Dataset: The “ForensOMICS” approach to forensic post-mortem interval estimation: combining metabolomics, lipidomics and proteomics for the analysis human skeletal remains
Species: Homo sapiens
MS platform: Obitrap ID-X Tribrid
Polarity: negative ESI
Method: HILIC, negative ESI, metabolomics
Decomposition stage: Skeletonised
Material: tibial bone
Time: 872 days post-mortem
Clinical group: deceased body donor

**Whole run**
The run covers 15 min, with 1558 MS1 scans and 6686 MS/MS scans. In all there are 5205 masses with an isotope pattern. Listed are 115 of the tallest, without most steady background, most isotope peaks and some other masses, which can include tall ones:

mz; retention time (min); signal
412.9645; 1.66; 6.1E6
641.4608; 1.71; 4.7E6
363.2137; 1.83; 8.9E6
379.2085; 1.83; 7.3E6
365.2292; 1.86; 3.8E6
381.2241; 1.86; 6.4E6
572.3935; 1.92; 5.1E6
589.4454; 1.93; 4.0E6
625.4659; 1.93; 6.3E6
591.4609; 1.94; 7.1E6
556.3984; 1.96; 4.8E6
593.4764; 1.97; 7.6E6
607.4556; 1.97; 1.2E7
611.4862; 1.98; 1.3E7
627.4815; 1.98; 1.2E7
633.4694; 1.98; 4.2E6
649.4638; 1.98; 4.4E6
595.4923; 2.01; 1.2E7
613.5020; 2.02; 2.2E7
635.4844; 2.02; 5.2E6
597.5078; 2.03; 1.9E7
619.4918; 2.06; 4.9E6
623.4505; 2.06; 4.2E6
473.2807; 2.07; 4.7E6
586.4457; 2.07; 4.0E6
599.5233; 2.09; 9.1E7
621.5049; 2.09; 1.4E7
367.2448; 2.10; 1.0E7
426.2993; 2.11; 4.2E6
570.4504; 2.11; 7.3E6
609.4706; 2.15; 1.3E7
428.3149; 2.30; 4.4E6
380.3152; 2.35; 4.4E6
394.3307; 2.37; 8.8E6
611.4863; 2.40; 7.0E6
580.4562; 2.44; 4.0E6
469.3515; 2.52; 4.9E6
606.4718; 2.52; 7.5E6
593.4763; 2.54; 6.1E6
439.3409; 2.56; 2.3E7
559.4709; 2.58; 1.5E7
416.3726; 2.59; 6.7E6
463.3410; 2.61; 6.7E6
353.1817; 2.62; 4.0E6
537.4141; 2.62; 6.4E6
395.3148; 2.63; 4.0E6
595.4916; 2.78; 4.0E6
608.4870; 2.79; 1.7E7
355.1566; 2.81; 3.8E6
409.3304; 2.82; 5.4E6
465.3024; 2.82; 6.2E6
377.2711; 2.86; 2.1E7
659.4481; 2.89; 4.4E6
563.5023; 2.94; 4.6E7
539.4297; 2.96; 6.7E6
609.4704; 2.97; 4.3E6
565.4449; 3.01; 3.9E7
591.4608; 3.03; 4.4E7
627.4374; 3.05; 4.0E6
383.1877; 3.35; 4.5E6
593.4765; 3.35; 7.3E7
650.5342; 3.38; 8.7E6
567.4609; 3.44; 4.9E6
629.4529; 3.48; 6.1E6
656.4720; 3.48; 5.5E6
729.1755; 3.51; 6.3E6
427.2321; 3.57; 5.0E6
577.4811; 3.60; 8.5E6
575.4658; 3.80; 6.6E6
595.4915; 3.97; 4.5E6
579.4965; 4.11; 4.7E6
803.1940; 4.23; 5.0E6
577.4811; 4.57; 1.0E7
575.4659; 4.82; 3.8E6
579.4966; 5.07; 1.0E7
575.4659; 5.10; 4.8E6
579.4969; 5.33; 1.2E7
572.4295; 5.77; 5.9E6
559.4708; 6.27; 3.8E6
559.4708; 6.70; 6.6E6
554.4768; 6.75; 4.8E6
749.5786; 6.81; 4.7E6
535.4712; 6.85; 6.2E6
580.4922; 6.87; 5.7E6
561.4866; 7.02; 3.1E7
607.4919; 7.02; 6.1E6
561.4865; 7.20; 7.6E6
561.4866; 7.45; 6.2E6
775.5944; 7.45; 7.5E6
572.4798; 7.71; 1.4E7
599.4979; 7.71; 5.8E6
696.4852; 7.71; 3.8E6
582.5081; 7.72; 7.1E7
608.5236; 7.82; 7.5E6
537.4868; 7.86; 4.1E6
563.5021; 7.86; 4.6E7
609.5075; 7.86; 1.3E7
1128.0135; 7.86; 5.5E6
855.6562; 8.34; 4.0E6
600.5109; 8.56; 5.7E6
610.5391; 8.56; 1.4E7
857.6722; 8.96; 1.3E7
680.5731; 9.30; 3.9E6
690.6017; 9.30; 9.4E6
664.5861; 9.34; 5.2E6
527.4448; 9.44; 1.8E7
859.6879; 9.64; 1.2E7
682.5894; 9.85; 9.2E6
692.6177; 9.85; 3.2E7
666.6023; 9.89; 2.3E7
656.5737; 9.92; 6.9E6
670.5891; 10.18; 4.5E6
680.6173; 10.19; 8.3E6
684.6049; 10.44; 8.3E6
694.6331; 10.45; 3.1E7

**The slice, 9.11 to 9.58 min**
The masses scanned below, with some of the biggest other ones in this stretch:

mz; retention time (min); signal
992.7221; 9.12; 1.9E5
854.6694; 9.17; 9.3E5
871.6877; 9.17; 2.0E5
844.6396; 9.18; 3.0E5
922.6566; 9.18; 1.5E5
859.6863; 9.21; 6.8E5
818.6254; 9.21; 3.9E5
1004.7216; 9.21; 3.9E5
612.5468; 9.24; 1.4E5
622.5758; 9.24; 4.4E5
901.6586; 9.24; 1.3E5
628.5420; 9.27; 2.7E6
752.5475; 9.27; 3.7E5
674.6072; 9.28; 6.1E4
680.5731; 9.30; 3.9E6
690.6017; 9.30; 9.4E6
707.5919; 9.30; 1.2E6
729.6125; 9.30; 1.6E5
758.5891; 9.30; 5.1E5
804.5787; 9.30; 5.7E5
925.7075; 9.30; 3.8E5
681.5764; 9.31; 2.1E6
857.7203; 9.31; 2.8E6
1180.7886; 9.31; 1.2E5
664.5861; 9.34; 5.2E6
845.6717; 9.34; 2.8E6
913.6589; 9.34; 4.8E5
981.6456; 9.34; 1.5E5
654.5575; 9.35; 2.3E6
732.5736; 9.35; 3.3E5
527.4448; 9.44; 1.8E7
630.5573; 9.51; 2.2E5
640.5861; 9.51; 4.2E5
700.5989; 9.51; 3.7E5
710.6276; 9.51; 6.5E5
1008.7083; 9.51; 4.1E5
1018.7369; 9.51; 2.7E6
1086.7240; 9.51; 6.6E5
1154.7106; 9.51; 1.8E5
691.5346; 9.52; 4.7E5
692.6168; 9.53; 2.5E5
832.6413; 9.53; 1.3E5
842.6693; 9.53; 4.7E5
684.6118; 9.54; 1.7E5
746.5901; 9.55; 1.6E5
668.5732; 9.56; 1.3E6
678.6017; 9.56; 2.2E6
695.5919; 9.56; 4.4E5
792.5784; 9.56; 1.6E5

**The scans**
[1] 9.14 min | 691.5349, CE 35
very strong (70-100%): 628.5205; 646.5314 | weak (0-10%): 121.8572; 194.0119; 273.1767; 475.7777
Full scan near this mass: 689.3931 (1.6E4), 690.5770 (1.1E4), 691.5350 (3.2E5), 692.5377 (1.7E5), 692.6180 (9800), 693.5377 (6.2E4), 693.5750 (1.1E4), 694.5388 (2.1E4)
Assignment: Reads as inorganic or metal-containing ion.

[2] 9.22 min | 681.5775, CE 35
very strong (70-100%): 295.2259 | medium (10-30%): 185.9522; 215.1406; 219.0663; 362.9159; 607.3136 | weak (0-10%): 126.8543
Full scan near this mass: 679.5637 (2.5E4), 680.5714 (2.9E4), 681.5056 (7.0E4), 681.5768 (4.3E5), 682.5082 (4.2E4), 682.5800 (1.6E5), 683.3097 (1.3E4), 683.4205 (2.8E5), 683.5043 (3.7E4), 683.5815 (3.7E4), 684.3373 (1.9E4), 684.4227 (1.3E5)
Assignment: Ranked ion formulas (unconfirmed): C40H77N2O6- 0.10.

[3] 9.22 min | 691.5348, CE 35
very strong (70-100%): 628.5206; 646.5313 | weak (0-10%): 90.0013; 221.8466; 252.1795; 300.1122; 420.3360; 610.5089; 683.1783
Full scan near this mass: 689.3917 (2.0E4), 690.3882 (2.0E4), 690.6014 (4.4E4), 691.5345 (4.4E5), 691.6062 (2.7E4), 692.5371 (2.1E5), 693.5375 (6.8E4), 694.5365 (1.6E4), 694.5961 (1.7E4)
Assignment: Reads as inorganic or metal-containing ion. This scan alone may not settle the call.

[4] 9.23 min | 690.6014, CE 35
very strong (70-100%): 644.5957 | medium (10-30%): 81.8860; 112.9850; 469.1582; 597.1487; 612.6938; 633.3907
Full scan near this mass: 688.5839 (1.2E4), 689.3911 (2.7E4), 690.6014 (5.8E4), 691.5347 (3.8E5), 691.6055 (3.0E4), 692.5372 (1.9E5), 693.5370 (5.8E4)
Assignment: Ion formula probably C43H80NO5-.
Fragment ions:
  644.5957 = C42H78NO3- (CH2O2 lost)

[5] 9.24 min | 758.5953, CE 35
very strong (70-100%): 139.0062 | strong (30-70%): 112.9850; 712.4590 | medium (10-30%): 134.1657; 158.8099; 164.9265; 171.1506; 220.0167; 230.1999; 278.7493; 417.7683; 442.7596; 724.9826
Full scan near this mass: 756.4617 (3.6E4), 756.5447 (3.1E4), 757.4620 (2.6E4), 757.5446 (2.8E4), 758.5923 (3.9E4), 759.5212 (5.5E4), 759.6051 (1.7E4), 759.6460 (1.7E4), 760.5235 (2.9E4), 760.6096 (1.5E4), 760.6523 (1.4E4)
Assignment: Appears at about the same time as scan 4, and together they fit one molecule, C42H79NO3, as [M+HCOO]- there and [M+HCOO+HCOONa]- here. The ion is then C44H81NNaO7-.

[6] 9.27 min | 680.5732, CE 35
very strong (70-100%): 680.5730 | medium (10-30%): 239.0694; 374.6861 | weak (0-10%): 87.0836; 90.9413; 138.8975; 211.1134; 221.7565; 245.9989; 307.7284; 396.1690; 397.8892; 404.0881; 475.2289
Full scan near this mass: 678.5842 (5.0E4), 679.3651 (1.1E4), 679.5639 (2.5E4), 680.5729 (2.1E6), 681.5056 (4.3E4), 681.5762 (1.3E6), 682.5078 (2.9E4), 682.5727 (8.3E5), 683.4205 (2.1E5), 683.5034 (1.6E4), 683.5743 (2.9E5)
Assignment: Elutes with scan 4, and the two masses fit one molecule, C42H79NO3, as [M+HCOO]- there and [M+Cl]- here. Without that clue: Reads as inorganic or metal-containing ion. This scan alone may not settle the call.

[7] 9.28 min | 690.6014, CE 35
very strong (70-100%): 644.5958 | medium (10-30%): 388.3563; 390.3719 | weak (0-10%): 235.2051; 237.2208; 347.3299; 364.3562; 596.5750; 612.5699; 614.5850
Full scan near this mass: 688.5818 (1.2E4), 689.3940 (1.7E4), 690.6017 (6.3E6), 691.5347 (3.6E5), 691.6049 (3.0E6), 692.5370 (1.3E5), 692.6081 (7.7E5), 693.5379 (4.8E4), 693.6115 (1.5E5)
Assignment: Ion formula C43H80NO5-; adduct and structure open.
Fragment ions:
  644.5958 = C42H78NO3- (CH2O2 lost)
  614.5850 = C41H76NO2- (C2H4O3 lost)
  596.5750 = C41H74NO- (C2H6O4 lost)
  390.3719 = C26H48NO-
  388.3563 = C26H46NO-
  347.3299 = C24H43O-

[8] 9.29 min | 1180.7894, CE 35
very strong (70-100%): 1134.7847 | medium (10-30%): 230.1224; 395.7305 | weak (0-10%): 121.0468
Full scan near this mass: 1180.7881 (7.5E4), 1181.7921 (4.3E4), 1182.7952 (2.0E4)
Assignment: Ion formula probably C61H114NO20-.
Fragment ions:
  1134.7847 = C60H112NO18- (CH2O2 lost)

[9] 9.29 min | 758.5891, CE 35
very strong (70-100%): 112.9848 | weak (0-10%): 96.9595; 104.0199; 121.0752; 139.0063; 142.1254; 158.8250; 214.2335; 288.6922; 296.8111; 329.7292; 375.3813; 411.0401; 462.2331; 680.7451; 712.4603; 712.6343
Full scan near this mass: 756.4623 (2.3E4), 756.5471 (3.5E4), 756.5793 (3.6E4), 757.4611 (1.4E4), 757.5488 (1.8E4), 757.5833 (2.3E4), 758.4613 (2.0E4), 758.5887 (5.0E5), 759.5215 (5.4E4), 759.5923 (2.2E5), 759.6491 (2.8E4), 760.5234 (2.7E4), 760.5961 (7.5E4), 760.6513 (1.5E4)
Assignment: Elutes with scan 4, and together they fit one molecule, C42H79NO3, as [M+HCOO]- there and [M+HCOO+HCOONa]- here. The ion is then C44H81NNaO7-.
Fragment ions:
  112.9848 = C2H2NaO4-

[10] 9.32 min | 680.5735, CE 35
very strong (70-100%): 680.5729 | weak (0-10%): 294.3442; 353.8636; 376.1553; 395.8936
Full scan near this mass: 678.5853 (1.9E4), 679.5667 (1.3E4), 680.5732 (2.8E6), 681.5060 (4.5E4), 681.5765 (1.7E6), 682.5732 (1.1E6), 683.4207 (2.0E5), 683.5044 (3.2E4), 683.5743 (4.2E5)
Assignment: Elutes with scan 4, and together they fit one molecule, C42H79NO3, as [M+HCOO]- there and [M+Cl]- here. From this scan alone: Reads as inorganic or metal-containing ion. This scan alone may not settle the call.

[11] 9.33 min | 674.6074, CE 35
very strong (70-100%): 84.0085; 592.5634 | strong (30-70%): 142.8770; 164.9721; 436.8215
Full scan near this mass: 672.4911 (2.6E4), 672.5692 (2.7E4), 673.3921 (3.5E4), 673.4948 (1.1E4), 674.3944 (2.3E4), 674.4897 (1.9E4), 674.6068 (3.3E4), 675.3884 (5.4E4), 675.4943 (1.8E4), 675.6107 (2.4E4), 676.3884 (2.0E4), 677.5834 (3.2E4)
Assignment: Reads as inorganic or metal-containing ion. The spectrum may be mixed.

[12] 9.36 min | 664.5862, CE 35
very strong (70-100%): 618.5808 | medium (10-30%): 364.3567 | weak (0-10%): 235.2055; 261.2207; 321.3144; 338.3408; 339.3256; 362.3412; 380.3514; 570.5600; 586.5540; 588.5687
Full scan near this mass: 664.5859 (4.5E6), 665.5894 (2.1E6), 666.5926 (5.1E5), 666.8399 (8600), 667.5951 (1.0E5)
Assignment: Ion formula C41H78NO5-; adduct and structure open. Class: Fatty Acyls.
Fragment ions:
  618.5808 = C40H76NO3- (CH2O2 lost)
  570.5600 = C39H72NO- (C2H6O4 lost)
  364.3567 = C24H46NO-
  362.3412 = C24H44NO-
  321.3144 = C22H41O-
  235.2055 = C16H27O-

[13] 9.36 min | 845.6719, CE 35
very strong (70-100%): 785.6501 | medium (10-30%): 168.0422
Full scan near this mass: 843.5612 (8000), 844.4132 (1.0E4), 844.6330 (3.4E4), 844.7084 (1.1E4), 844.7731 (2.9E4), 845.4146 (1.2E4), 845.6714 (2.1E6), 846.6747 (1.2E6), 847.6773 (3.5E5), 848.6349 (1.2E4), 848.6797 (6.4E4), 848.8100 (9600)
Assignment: C47H94N2O8P-; most likely C46H93N2O6P as [M+HCOO]-. No structure assigned. Class: Sphingolipids.
Fragment ions:
  785.6501 = C45H90N2O6P- (C2H4O2 lost)
  168.0422 = C4H11NO4P-

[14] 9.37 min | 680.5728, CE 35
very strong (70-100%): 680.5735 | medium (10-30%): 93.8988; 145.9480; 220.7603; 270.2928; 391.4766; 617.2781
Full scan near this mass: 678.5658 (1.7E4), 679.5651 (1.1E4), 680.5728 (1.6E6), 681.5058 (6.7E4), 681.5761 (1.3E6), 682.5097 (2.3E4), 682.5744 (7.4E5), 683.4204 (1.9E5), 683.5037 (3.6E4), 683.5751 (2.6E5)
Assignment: Appears at about the same time as scan 4, and the two masses fit one molecule, C42H79NO3, as [M+HCOO]- there and [M+Cl]- here. From this scan alone: Reads as inorganic or metal-containing ion. This scan alone may not settle the call.

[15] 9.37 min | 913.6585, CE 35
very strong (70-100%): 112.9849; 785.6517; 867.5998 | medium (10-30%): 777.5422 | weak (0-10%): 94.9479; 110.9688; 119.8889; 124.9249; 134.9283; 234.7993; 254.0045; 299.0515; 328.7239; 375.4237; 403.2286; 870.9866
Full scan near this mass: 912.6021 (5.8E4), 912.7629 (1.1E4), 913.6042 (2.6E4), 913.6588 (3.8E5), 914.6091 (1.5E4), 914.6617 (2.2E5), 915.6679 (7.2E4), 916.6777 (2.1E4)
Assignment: Elutes with scan 13, and together they fit one molecule, C46H93N2O6P, as [M+HCOO]- there and [M+HCOO+HCOONa]- here. That would make the ion C48H95N2NaO10P-.
Fragment ions:
  867.5998 = C47H89NaO10P- (CH6N2 lost)
  112.9849 = C2H2NaO4-
  110.9688 = C2NaO4-

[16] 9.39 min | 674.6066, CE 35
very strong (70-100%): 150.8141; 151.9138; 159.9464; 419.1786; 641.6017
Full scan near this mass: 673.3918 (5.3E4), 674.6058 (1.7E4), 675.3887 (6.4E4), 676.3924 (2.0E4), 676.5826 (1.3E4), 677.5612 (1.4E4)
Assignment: Reads as inorganic or metal-containing ion.

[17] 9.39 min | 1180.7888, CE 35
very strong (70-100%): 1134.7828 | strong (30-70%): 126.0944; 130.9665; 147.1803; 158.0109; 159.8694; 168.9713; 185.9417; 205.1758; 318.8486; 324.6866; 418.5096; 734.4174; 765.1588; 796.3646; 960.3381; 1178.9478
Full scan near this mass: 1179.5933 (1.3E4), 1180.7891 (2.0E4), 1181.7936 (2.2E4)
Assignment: Ion formula probably C61H114NO20-. This scan alone may not settle the call. Some main peaks are unassigned, so the spectrum may be mixed.

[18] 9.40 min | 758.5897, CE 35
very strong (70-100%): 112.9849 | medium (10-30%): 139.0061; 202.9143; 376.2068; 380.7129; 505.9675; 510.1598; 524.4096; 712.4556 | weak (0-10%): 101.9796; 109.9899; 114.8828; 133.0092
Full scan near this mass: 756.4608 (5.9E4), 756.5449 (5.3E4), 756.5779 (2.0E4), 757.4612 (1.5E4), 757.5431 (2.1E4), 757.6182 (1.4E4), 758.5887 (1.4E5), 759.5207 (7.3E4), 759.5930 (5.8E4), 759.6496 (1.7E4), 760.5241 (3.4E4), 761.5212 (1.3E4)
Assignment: Elutes with scan 4, and together they fit one molecule, C42H79NO3, as [M+HCOO]- there and [M+HCOO+HCOONa]- here. That would make the ion C44H81NNaO7-.
Fragment ions:
  524.4096 = C32H55NNaO3-
  112.9849 = C2H2NaO4-

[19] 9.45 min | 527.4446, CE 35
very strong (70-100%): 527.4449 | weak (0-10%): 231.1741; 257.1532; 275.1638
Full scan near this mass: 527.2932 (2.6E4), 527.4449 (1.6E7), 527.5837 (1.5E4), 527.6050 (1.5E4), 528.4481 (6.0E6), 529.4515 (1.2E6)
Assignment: C35H59O3-; most likely C35H60O3 as [M-H]-. No structure assigned.
Fragment ions:
  527.4449 = C35H59O3- (precursor)
  275.1638 = C17H23O3-
  257.1532 = C17H21O2-
  231.1741 = C16H23O-
Ranked candidates for C35H60O3 [M-H]-:
  CCCCCCCCCCCCCCCCCCOC(=O)C=Cc1cc(C(C)(C)C)c(O)c(C(C)(C)C)c1 (23%)
  CCCCCCCCCCCCCCCCCCOC(=O)C=Cc1cc(C(C)(C)C)cc(C(C)(C)C)c1O (8%)
  octadecyl 2-(3,5-ditert-butyl-2-hydroxyphenyl)prop-2-enoate, C=C(C(=O)OCCCCCCCCCCCCCCCCCC)c1cc(C(C)(C)C)cc(C(C)(C)C)c1O (3%)
  not listed (66%)

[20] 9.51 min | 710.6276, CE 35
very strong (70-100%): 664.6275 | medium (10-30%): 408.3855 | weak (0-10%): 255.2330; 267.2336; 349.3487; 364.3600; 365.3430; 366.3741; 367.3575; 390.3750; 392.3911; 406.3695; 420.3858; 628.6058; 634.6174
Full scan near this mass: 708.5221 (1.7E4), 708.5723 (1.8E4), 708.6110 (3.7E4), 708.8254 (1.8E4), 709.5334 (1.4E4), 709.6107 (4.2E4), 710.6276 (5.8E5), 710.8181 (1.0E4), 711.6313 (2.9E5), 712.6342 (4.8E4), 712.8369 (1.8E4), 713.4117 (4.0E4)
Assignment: Ion formula C43H84NO6-; adduct and structure open. Class: Sphingolipids.
Fragment ions:
  664.6275 = C42H82NO4- (CH2O2 lost)
  634.6174 = C41H80NO3- (C2H4O3 lost)
  420.3858 = C27H50NO2-
  408.3855 = C26H50NO2-
  406.3695 = C26H48NO2-
  392.3911 = C26H50NO-
  365.3430 = C24H45O2-
  364.3600 = C24H46NO-
  267.2336 = C17H31O2-

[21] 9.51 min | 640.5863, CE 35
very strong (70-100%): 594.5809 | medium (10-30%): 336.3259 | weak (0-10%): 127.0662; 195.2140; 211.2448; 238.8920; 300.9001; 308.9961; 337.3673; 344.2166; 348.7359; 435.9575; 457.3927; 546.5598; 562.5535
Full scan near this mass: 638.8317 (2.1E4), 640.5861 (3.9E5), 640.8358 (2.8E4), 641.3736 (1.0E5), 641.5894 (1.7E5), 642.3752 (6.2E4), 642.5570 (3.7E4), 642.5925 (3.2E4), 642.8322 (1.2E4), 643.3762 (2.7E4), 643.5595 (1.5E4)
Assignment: Ion formula C39H78NO5-; adduct and structure open. Class: Sphingolipids.
Fragment ions:
  594.5809 = C38H76NO3- (CH2O2 lost)
  562.5535 = C37H72NO2- (C2H6O3 lost)
  546.5598 = C37H72NO- (C2H6O4 lost)
  336.3259 = C22H42NO-

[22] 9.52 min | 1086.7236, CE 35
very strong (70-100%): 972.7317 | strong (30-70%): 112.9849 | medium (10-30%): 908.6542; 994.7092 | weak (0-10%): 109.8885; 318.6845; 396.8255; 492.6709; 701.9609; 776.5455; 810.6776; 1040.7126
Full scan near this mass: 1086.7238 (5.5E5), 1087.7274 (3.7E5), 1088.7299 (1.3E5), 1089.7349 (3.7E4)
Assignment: Ion formula C56H105NNaO17-; adduct and structure open. This ion alone may not settle the call.
Fragment ions:
  1040.7126 = C55H103NNaO15- (CH2O2 lost)
  112.9849 = C2H2NaO4-

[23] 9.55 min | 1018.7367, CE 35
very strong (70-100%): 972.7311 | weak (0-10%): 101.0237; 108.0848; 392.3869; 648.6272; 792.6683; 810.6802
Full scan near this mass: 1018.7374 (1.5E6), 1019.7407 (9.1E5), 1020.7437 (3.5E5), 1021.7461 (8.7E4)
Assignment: Ion formula C55H104NO15-; adduct and structure open. Class: Sphingolipids.
Fragment ions:
  972.7311 = C54H102NO13- (CH2O2 lost)
  810.6802 = C48H92NO8-
  648.6272 = C42H82NO3-

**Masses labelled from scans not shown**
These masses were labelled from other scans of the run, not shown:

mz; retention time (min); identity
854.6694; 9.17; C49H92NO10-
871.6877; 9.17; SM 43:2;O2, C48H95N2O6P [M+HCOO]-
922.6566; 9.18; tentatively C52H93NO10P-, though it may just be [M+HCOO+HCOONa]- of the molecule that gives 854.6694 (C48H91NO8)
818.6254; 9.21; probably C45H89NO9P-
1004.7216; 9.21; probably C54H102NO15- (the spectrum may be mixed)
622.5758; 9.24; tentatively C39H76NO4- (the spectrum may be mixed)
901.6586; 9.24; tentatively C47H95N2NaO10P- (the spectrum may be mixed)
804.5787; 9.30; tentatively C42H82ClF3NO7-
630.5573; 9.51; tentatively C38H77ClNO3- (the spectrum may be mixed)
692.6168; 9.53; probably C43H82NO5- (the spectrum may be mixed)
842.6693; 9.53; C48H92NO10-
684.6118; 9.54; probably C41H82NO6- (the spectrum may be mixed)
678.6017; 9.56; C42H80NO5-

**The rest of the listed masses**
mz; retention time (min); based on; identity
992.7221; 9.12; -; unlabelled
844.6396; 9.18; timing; probably [M+Cl]- of the molecule that gives 854.6694 (C48H91NO8)
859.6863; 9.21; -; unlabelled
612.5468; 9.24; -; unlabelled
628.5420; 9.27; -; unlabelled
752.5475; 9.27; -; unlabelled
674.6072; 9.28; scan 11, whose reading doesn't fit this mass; unlabelled
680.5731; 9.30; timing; probably [M+Cl]- of the molecule that gives 690.6017 (tentatively C42H79NO3)
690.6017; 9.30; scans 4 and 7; tentatively C43H80NO5-, which with 680.5731, 707.5919 and 758.5891 fits [M+HCOO]- of C42H79NO3
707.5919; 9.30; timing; probably [M+NO3]- of the molecule that gives 690.6017 (tentatively C42H79NO3)
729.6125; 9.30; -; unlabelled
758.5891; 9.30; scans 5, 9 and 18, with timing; probably [M+HCOO+HCOONa]- of the molecule that gives 690.6017 (tentatively C42H79NO3)
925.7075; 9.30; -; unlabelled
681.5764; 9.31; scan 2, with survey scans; probably an isotope peak of 680.5731
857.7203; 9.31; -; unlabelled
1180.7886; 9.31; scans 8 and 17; tentatively C61H114NO20-
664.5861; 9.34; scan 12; C41H78NO5-, which with 654.5575 and 732.5736 fits [M+HCOO]- of C40H77NO3
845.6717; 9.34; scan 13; probably C46H93N2O6P [M+HCOO]-
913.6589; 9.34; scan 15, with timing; probably [M+HCOO+HCOONa]- of the molecule that gives 845.6717 (C46H93N2O6P)
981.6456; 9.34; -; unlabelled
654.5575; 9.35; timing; probably [M+Cl]- of the molecule that gives 664.5861 (C40H77NO3)
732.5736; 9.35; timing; probably [M+HCOO+HCOONa]- of the molecule that gives 664.5861 (C40H77NO3)
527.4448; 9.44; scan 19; probably C35H60O3 [M-H]-
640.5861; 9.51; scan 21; C39H78NO5-
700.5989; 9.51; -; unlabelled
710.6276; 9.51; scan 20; C43H84NO6-
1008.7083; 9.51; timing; probably [M+Cl]- of the molecule that gives 1018.7369 (C54H103NO13)
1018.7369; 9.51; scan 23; C55H104NO15-, which with 1008.7083 and 1086.7240 fits [M+HCOO]- of C54H103NO13
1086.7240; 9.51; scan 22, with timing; probably [M+HCOO+HCOONa]- of the molecule that gives 1018.7369 (C54H103NO13)
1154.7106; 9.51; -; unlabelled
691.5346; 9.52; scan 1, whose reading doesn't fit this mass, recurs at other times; unlabelled (perhaps background, or a peak's tail)
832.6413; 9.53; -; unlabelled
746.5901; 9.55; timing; probably [M+HCOO+HCOONa]- of the molecule that gives 678.6017 (C41H79NO3)
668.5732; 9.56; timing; probably [M+Cl]- of the molecule that gives 678.6017 (C41H79NO3)
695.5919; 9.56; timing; probably [M+NO3]- of the molecule that gives 678.6017 (C41H79NO3)
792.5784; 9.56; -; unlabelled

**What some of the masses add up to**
- At 9.17 min, 2 masses probably come from one molecule, C48H91NO8: 854.6694 [M+HCOO]- and 844.6396 [M+Cl]-.
- At 9.30 min, 4 masses probably come from one molecule, C42H79NO3: 690.6017 [M+HCOO]-, 680.5731 [M+Cl]-, 707.5919 [M+NO3]- and 758.5891 [M+HCOO+HCOONa]-.
- At 9.34 min, 2 masses probably come from one molecule, C46H93N2O6P: 845.6717 [M+HCOO]- and 913.6589 [M+HCOO+HCOONa]-.
- At 9.34 min, 3 masses probably come from one molecule, C40H77NO3: 664.5861 [M+HCOO]-, 654.5575 [M+Cl]- and 732.5736 [M+HCOO+HCOONa]-.
- At 9.51 min, 3 masses probably come from one molecule, C54H103NO13: 1018.7369 [M+HCOO]-, 1008.7083 [M+Cl]- and 1086.7240 [M+HCOO+HCOONa]-.
- At 9.56 min, 4 masses probably come from one molecule, C41H79NO3: 678.6017 [M+HCOO]-, 668.5732 [M+Cl]-, 695.5919 [M+NO3]- and 746.5901 [M+HCOO+HCOONa]-.